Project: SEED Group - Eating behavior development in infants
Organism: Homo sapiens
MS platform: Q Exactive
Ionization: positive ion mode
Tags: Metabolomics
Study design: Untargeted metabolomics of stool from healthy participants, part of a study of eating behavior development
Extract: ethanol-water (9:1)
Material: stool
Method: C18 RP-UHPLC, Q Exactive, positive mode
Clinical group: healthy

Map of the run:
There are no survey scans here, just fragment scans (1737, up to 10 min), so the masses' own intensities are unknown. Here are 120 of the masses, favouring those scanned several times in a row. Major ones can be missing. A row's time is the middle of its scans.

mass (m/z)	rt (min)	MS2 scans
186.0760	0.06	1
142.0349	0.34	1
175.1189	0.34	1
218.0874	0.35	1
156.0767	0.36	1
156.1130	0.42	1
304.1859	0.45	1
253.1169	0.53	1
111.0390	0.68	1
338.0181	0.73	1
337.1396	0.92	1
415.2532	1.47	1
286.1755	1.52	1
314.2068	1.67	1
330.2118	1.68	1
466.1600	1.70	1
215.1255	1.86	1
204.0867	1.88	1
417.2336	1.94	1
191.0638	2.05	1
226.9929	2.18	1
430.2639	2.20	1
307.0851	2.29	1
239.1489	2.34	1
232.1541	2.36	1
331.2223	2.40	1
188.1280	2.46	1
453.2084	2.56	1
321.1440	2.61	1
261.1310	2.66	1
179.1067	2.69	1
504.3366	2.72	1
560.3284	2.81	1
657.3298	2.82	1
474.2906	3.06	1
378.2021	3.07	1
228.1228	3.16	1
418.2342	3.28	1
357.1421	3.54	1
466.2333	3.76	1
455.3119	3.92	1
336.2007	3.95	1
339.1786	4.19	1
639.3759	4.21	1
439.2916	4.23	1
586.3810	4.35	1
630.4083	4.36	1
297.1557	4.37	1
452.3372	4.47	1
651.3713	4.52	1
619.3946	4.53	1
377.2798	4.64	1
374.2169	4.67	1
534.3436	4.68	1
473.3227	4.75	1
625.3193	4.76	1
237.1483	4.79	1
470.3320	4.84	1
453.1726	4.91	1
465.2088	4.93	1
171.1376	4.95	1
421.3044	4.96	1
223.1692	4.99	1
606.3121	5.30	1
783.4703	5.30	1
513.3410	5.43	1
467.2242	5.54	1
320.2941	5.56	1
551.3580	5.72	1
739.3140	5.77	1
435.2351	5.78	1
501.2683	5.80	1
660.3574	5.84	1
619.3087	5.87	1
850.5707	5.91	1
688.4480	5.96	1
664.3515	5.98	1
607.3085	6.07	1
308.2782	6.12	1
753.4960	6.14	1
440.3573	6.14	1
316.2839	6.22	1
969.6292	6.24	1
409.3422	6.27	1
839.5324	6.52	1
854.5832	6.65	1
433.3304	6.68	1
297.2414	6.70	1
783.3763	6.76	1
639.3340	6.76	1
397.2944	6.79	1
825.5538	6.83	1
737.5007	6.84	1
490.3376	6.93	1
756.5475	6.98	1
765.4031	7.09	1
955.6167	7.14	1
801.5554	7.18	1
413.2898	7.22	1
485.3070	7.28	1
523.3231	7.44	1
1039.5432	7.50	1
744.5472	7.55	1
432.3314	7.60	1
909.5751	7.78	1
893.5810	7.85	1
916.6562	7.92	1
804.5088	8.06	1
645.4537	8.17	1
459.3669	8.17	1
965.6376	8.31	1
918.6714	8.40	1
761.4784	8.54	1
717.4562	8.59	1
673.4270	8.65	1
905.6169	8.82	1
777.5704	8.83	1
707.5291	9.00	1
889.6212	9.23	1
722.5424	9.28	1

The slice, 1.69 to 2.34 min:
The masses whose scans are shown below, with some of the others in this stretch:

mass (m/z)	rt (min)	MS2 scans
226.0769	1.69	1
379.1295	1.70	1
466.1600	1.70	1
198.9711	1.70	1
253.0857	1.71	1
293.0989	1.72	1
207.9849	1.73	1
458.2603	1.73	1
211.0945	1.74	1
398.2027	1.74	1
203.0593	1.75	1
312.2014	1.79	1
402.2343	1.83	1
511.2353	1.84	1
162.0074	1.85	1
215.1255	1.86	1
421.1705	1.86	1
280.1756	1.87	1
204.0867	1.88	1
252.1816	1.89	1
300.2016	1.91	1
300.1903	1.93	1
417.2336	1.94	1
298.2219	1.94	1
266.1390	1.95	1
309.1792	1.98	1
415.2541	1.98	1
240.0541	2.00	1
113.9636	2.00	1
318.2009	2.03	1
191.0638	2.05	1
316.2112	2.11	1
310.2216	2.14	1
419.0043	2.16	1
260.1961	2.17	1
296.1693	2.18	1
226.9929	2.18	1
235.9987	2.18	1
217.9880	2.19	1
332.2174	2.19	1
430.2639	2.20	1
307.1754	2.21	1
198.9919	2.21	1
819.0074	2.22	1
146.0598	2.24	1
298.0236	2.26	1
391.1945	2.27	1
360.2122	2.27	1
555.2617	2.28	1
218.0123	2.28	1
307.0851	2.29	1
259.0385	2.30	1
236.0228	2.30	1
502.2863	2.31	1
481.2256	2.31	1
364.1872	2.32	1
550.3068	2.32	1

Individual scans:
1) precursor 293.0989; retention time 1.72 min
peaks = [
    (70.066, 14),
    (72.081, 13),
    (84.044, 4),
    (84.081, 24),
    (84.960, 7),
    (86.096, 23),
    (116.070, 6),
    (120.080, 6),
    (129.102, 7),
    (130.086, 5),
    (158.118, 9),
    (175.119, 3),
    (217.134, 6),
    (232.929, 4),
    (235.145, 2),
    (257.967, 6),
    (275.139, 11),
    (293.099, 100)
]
By mass alone: 130.086 C6H12NO2+, 129.102 C6H13N2O+, 120.080 C8H10N+, 116.070 C5H10NO2+, 86.096 C5H12N+, 84.081 C5H10N+, 84.044 C4H6NO+, 72.081 C4H10N+, 70.066 C4H8N+. Commonly read as 120.080 (phenylalanine immonium), 86.096 (leucine or isoleucine immonium), 84.081 (lysine or pipecolate immonium), though other structures fit. Formula candidates: C11H13N6O4+ 0.12.

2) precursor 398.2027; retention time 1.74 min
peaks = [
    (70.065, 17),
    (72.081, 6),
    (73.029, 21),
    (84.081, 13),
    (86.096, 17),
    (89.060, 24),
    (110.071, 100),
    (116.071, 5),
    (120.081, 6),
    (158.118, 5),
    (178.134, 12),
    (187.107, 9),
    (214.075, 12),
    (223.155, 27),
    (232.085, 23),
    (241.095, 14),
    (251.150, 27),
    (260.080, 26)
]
[M+H]+ of C17H27N5O6; a weak lead is CCC(C)C(NC(=O)C(N)Cc1cnc[nH]1)C(=O)NC(CCC(=O)O)C(=O)O or something close to it.
Peak assignments:
- 70.065 C4H8N+
- 72.081 C4H10N+
- 73.029 C3H5O2+
- 84.081 C5H10N+
- 86.096 C5H12N+
- 89.060 C4H9O2+
- 110.071 C5H8N3+
- 116.071 C5H10NO2+
- 120.081 C8H10N+
- 158.118 C8H16NO2+
- 178.134 C10H16N3+
- 187.107 C8H15N2O3+
- 223.155 C11H19N4O+ loss of C6H9NO5
- 232.085 C12H12N2O3+•
- 241.095 C11H15NO5+•

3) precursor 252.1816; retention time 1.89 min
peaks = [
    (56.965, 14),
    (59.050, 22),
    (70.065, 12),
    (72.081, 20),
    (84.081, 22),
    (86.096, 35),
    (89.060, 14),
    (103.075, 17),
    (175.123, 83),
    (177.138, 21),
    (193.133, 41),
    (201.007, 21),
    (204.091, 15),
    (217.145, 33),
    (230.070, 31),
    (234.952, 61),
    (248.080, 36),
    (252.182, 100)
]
Neutral losses: H2O + NH3 to 217.145. By mass alone: 103.075 C5H11O2+, 89.060 C4H9O2+, 86.096 C5H12N+, 72.081 C4H10N+, 59.050 C3H7O+. Commonly read as 89.060 (polyethylene glycol unit), 86.096 (leucine or isoleucine immonium), though other structures fit.

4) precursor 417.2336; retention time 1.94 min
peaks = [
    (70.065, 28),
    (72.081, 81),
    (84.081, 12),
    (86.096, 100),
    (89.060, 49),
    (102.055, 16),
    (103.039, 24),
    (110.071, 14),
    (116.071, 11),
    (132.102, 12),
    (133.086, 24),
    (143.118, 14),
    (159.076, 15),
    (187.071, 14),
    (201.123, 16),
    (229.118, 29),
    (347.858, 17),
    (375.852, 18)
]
Best ion formula, uncertain: C18H33N4O7+.
Peak assignments:
- 70.065 C4H8N+
- 72.081 C4H10N+
- 84.081 C5H10N+
- 86.096 C5H12N+
- 89.060 C4H9O2+
- 102.055 C4H8NO2+
- 103.039 C4H7O3+
- 110.071 C5H8N3+
- 116.071 C5H10NO2+
- 132.102 C6H14NO2+
- 143.118 C7H15N2O+
- 159.076 C6H11N2O3+
- 187.071 C7H11N2O4+
- 201.123 C9H17N2O3+
- 229.118 C10H17N2O4+ loss of C8H16N2O3

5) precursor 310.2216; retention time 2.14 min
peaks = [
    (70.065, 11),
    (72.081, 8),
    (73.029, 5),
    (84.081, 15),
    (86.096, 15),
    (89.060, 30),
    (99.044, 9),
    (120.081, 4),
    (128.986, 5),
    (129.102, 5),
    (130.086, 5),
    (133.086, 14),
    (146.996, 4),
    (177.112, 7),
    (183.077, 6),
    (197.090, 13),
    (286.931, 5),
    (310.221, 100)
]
Best ion formula, uncertain: C14H32NO6+. A better scan would help confirm this.
Peak assignments:
- 70.065 C4H8N+
- 72.081 C4H10N+
- 73.029 C3H5O2+
- 84.081 C5H10N+
- 86.096 C5H12N+
- 89.060 C4H9O2+
- 99.044 C5H7O2+
- 120.081 C8H10N+
- 130.086 C6H12NO2+
- 177.112 C8H17O4+ loss of C6H15NO2
- 310.221 precursor

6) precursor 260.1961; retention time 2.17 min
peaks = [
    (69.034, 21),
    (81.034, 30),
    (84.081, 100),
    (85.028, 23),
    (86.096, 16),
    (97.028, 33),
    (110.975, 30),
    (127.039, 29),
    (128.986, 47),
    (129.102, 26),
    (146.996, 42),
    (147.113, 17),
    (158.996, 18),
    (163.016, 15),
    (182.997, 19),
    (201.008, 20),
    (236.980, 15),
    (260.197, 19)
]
[M+H]+ of C12H25N3O3; a weak lead is H-Lys-Leu-OH, CC(C)CC(NC(=O)C(N)CCCCN)C(=O)O or something close to it. A better scan would help confirm this.
Peak assignments:
- 69.034 C4H5O+ loss of C8H21N3O2
- 81.034 C5H5O+
- 84.081 C5H10N+ loss of C7H16N2O3
- 85.028 C4H5O2+ loss of C8H21N3O
- 86.096 C5H12N+ loss of C7H14N2O3
- 97.028 C5H5O2+
- 127.039 C6H7O3+
- 129.102 C6H13N2O+ loss of C6H13NO2
- 147.113 C6H15N2O2+ loss of C6H11NO
- 260.197 precursor

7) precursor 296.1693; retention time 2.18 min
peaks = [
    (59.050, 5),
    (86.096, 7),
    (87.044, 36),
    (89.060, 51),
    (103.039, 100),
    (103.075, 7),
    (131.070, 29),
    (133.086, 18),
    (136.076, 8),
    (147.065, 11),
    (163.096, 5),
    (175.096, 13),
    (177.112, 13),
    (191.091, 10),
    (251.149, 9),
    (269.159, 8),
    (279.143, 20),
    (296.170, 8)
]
Tentatively 1,4,7,10,13,16-hexaoxacyclooctadecan-2-one, O=C1COCCOCCOCCOCCOCCO1 (C12H22O7, [M+NH4]+).
Ranked candidates for C12H22O7 [M+NH4]+:
- 0.65 1,4,7,10,13,16-hexaoxacyclooctadecan-2-one, O=C1COCCOCCOCCOCCOCCO1
- 0.35 not listed
Peak assignments:
- 59.050 C3H7O+
- 87.044 C4H7O2+
- 89.060 C4H9O2+
- 103.039 C4H7O3+ loss of C8H19NO4
- 103.075 C5H11O2+ loss of C7H15NO5
- 131.070 C6H11O3+ loss of C6H15NO4
- 147.065 C6H11O4+ loss of C6H15NO3
- 163.096 C7H15O4+ loss of C5H11NO3
- 175.096 C8H15O4+ loss of C4H11NO3
- 177.112 C8H17O4+ loss of C4H9NO3
- 191.091 C8H15O5+ loss of C4H11NO2
- 251.149 C11H23O6+ loss of CH3NO
- 269.159 C11H25O7+ loss of HCN
- 279.143 C12H23O7+ loss of NH3
- 296.170 precursor

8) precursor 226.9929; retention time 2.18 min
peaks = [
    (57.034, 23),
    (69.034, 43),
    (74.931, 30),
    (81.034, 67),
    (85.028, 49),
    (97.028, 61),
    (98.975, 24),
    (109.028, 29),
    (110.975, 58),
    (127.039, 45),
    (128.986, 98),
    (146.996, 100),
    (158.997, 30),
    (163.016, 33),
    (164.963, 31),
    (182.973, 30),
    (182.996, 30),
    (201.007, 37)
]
Unassigned.

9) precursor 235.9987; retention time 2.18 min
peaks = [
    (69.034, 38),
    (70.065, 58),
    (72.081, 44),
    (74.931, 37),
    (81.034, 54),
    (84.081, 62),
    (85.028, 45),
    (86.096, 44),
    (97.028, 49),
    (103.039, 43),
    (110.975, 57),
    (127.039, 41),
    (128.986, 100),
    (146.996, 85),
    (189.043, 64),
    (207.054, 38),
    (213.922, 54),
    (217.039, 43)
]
Likely inorganic or metal-containing ion. A better scan would help confirm this.

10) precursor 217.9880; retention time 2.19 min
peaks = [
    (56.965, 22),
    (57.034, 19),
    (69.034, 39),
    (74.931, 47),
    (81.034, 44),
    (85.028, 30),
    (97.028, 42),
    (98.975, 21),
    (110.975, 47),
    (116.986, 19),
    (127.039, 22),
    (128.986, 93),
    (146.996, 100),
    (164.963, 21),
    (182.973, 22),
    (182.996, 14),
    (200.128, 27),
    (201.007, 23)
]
Not annotated.

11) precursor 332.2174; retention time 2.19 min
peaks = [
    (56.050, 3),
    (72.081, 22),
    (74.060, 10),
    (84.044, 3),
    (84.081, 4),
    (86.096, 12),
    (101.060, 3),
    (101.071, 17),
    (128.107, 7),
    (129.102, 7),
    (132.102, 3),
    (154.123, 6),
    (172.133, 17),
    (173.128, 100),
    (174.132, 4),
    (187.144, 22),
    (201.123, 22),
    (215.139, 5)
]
Ion C15H30N3O5+, likely [M+H]+ of C15H29N3O5; structure open.
Ranked candidates for C15H29N3O5 [M+H]+:
- 0.19 Thr-Val-Ile, CCC(C)C(NC(=O)C(NC(=O)C(N)C(C)O)C(C)C)C(=O)O
- 0.17 Thr-Val-Leu, CC(C)CC(NC(=O)C(NC(=O)C(N)C(C)O)C(C)C)C(=O)O
- 0.64 not listed
Peak assignments:
- 72.081 C4H10N+
- 74.060 C3H8NO+
- 84.081 C5H10N+
- 86.096 C5H12N+
- 101.071 C4H9N2O+
- 128.107 C7H14NO+
- 129.102 C6H13N2O+
- 154.123 C9H16NO+ loss of C6H14N2O4
- 172.133 C9H18NO2+ loss of C6H12N2O3
- 173.128 C8H17N2O2+ loss of C7H13NO3
- 187.144 C9H19N2O2+ loss of C6H11NO3
- 201.123 C9H17N2O3+ loss of C6H13NO2
- 215.139 C10H19N2O3+ loss of C5H11NO2

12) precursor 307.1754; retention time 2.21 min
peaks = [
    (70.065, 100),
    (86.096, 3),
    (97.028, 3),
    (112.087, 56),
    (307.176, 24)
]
By mass alone: 112.087 C5H10N3+, 70.065 C4H8N+. Commonly read as 70.065 (proline immonium), though other structures fit. Formula candidates: C15H23N4O3+ 0.21.

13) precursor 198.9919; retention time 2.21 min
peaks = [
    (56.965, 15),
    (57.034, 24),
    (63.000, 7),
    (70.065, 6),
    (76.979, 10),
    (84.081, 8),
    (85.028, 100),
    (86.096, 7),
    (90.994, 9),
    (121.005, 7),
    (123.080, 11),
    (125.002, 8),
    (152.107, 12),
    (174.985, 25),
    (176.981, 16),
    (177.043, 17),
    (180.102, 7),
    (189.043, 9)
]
Best ion formula, uncertain: C6H9Cl2O3+.
Peak assignments:
- 57.034 C3H5O+ loss of C3H4Cl2O2
- 63.000 C2H4Cl+ loss of C4H5ClO3
- 76.979 C2H2ClO+ loss of C4H7ClO2
- 85.028 C4H5O2+ loss of C2H4Cl2O
- 90.994 C3H4ClO+ loss of C3H5ClO2
- 121.005 C4H6ClO2+ loss of C2H3ClO

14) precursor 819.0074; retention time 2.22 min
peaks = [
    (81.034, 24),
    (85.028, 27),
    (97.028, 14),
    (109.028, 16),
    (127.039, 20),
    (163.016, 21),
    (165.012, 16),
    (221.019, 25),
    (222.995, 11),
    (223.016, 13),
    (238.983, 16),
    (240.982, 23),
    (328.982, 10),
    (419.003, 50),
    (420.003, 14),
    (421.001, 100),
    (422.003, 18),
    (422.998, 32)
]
By mass alone: 127.039 C6H7O3+, 109.028 C6H5O2+, 97.028 C5H5O2+, 85.028 C4H5O2+, 81.034 C5H5O+.

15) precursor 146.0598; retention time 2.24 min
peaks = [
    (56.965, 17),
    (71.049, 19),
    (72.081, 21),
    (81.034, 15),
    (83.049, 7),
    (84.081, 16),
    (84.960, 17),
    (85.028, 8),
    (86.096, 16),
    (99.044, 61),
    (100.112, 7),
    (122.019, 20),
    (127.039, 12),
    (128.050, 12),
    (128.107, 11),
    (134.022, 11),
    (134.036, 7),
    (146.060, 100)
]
Ion formula C9H8NO+; adduct and structure open. Some main peaks are unassigned, so the spectrum may be mixed.

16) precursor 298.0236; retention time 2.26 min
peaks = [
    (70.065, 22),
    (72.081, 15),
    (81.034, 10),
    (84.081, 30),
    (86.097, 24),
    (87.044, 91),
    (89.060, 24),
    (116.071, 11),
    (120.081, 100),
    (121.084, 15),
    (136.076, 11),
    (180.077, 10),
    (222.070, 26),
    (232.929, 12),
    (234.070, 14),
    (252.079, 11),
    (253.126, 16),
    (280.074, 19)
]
By mass alone: 116.071 C5H10NO2+, 89.060 C4H9O2+, 87.044 C4H7O2+, 86.097 C5H12N+, 84.081 C5H10N+, 81.034 C5H5O+, 72.081 C4H10N+, 70.065 C4H8N+. Commonly read as 89.060 (polyethylene glycol unit), 86.097 (leucine or isoleucine immonium), 84.081 (lysine or pipecolate immonium), though other structures fit. Formula candidates: C8H14NO7P2+ 0.10.

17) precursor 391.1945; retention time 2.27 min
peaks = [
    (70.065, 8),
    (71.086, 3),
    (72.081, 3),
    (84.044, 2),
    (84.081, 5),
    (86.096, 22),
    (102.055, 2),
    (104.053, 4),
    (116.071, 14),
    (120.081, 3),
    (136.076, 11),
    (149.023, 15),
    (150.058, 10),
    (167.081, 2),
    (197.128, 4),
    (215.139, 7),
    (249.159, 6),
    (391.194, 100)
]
By mass alone: 136.076 C8H10NO+, 120.081 C8H10N+, 116.071 C5H10NO2+, 102.055 C4H8NO2+, 86.096 C5H12N+, 84.081 C5H10N+, 84.044 C4H6NO+, 72.081 C4H10N+, 71.086 C5H11+, 70.065 C4H8N+. Commonly read as 136.076 (tyrosine immonium), 120.081 (phenylalanine immonium), 86.096 (leucine or isoleucine immonium), though other structures fit.

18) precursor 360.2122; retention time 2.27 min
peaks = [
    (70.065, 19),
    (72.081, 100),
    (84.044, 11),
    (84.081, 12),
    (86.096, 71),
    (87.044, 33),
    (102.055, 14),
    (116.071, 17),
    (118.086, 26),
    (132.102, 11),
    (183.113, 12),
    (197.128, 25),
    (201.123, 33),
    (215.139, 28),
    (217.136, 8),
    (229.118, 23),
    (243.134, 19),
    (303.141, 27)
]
Ion C16H30N3O6+, likely [M+H]+ of C16H29N3O6; structure open.
Ranked candidates for C16H29N3O6 [M+H]+:
- 0.07 Val-Glu-Ile, CCC(C)C(NC(=O)C(CCC(=O)O)NC(=O)C(N)C(C)C)C(=O)O
- 0.03 Glu-Val-Ile, CCC(C)C(NC(=O)C(NC(=O)C(N)CCC(=O)O)C(C)C)C(=O)O
- 0.90 not listed
Peak assignments:
- 70.065 C4H8N+
- 72.081 C4H10N+
- 84.044 C4H6NO+
- 84.081 C5H10N+
- 86.096 C5H12N+
- 87.044 C4H7O2+
- 102.055 C4H8NO2+
- 116.071 C5H10NO2+
- 118.086 C5H12NO2+
- 132.102 C6H14NO2+
- 183.113 C9H15N2O2+ loss of C7H15NO4
- 197.128 C10H17N2O2+ loss of C6H13NO4
- 201.123 C9H17N2O3+ loss of C7H13NO3
- 215.139 C10H19N2O3+ loss of C6H11NO3
- 229.118 C10H17N2O4+ loss of C6H13NO2
- 243.134 C11H19N2O4+ loss of C5H11NO2

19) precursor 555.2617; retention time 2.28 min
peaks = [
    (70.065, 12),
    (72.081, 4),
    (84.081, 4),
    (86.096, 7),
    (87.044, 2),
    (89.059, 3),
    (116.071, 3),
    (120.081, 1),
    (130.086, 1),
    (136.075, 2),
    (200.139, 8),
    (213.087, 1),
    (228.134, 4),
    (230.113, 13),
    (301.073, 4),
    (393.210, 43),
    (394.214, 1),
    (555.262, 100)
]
Neutral losses: C6H10O5 to 393.210. By mass alone: 116.071 C5H10NO2+, 89.059 C4H9O2+, 86.096 C5H12N+, 84.081 C5H10N+, 72.081 C4H10N+, 70.065 C4H8N+. Commonly read as 86.096 (leucine or isoleucine immonium), 70.065 (proline immonium), though other structures fit.

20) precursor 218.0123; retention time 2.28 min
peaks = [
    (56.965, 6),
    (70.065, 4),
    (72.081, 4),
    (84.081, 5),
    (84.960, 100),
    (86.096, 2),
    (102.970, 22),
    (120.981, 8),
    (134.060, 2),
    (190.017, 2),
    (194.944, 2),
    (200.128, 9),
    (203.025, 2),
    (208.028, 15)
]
Likely inorganic or metal-containing ion.

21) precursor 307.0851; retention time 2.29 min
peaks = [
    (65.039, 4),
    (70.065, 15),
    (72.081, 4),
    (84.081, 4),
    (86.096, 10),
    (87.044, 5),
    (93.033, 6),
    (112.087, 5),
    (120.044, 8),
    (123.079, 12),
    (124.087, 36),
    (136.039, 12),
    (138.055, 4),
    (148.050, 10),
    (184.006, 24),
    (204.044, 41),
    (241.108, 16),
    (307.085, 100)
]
Likely Cc1cc(C)nc(NS(=O)(=O)c2ccc(NC=O)cc2)n1 (C13H14N4O3S, [M+H]+).
Ranked candidates for C13H14N4O3S [M+H]+:
- 0.71 Cc1cc(C)nc(NS(=O)(=O)c2ccc(NC=O)cc2)n1
- 0.29 not listed
Peak assignments:
- 65.039 C5H5+
- 70.065 C4H8N+
- 72.081 C4H10N+
- 84.081 C5H10N+
- 87.044 C4H7O2+
- 93.033 C6H5O+
- 112.087 C5H10N3+ loss of C8H5NO3S
- 120.044 C7H6NO+ (piece *c1ccc(NC=O)cc1)
- 123.079 C6H9N3+•
- 124.087 C6H10N3+ (piece *Nc1nc(C)cc(C)n1)
- 136.039 C7H6NO2+ loss of C6H9N3OS
- 138.055 C7H8NO2+ loss of C6H7N3OS
- 148.050 C7H6N3O+ loss of C6H9NO2S
- 184.006 C7H6NO3S+ (piece *S(=O)(=O)c1ccc(NC=O)cc1)
- 204.044 C6H10N3O3S+ loss of C7H5N
- 241.108 C13H13N4O+ loss of H2O2S
- 307.085 precursor

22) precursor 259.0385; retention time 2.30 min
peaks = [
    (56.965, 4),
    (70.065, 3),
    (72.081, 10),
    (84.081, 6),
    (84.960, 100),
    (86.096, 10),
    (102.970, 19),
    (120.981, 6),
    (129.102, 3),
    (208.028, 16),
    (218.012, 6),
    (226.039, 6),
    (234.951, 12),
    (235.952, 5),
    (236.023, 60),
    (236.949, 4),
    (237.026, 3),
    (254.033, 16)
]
Reads as calcium adduct ion (CaC11H11N2O3+).

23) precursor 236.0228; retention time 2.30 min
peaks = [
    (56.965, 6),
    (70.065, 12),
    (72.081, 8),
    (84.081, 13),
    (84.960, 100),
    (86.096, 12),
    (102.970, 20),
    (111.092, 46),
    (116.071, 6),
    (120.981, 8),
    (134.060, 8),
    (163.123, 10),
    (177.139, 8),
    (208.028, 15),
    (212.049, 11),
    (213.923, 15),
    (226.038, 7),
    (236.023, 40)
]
Neutral losses: CO to 208.028. By mass alone: 116.071 C5H10NO2+, 84.081 C5H10N+, 70.065 C4H8N+.

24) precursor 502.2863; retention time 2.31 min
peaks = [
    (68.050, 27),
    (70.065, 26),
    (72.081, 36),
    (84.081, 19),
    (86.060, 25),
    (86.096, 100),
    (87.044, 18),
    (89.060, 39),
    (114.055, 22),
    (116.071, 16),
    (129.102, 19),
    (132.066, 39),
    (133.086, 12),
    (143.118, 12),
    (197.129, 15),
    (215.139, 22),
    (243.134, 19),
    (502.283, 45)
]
Best ion formula, uncertain: C22H40N5O8+.
Peak assignments:
- 68.050 C4H6N+
- 70.065 C4H8N+
- 72.081 C4H10N+
- 84.081 C5H10N+
- 86.060 C4H8NO+
- 86.096 C5H12N+
- 87.044 C4H7O2+
- 89.060 C4H9O2+
- 114.055 C5H8NO2+
- 116.071 C5H10NO2+
- 129.102 C6H13N2O+
- 132.066 C5H10NO3+
- 143.118 C7H15N2O+
- 197.129 C10H17N2O2+
- 215.139 C10H19N2O3+
- 243.134 C11H19N2O4+
- 502.283 precursor

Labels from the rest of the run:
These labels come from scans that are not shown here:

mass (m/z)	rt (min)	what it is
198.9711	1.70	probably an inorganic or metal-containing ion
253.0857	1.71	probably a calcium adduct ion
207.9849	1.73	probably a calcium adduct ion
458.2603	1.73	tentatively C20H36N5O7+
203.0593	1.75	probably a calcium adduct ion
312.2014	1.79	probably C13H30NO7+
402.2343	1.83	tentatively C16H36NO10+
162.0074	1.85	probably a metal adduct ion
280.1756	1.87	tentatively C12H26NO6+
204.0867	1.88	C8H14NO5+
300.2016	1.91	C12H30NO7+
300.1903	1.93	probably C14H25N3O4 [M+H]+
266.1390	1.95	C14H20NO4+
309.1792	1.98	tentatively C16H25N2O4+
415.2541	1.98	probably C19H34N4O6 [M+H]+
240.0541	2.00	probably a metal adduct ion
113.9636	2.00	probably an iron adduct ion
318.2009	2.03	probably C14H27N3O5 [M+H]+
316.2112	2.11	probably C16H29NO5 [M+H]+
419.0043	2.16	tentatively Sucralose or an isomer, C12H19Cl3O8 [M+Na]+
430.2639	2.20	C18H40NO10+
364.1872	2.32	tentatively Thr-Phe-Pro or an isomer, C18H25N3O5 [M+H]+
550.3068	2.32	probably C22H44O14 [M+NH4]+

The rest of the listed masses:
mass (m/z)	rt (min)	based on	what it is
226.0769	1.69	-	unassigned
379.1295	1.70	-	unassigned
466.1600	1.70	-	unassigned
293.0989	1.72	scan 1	unassigned
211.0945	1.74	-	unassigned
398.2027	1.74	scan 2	tentatively CCC(C)C(NC(=O)C(N)Cc1cnc[nH]1)C(=O)NC(CCC(=O)O)C(=O)O or an isomer, C17H27N5O6 [M+H]+
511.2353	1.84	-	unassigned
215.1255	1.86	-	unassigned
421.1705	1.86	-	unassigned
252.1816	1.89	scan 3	unassigned
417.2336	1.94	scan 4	tentatively C18H33N4O7+
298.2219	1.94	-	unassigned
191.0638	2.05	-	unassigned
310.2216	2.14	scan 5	tentatively C14H32NO6+
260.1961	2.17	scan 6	tentatively H-Lys-Leu-OH or an isomer, C12H25N3O3 [M+H]+
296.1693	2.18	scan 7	tentatively 1,4,7,10,13,16-hexaoxacyclooctadecan-2-one, C12H22O7 [M+NH4]+, usually a lab contaminant
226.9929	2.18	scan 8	unassigned
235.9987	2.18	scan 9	probably an inorganic or metal-containing ion
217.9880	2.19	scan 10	unassigned
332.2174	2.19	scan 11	probably C15H29N3O5 [M+H]+
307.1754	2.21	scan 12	unassigned
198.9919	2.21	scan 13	tentatively C6H9Cl2O3+
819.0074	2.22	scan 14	unassigned
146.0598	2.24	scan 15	probably C9H8NO+ (the spectrum may be mixed)
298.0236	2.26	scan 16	unassigned
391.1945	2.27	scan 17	unassigned
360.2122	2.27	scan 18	probably C16H29N3O6 [M+H]+
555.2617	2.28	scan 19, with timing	probably [M+Na]+ of the molecule that gives 550.3068 (C22H44O14)
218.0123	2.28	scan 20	probably an inorganic or metal-containing ion
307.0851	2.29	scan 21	likely Cc1cc(C)nc(NS(=O)(=O)c2ccc(NC=O)cc2)n1, C13H14N4O3S [M+H]+
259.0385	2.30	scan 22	probably a calcium adduct ion
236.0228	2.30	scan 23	unassigned
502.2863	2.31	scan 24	tentatively C22H40N5O8+
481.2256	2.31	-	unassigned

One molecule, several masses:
- At 2.32 min, 2 masses probably come from one molecule, C22H44O14: 550.3068 [M+NH4]+ and 555.2617 [M+Na]+.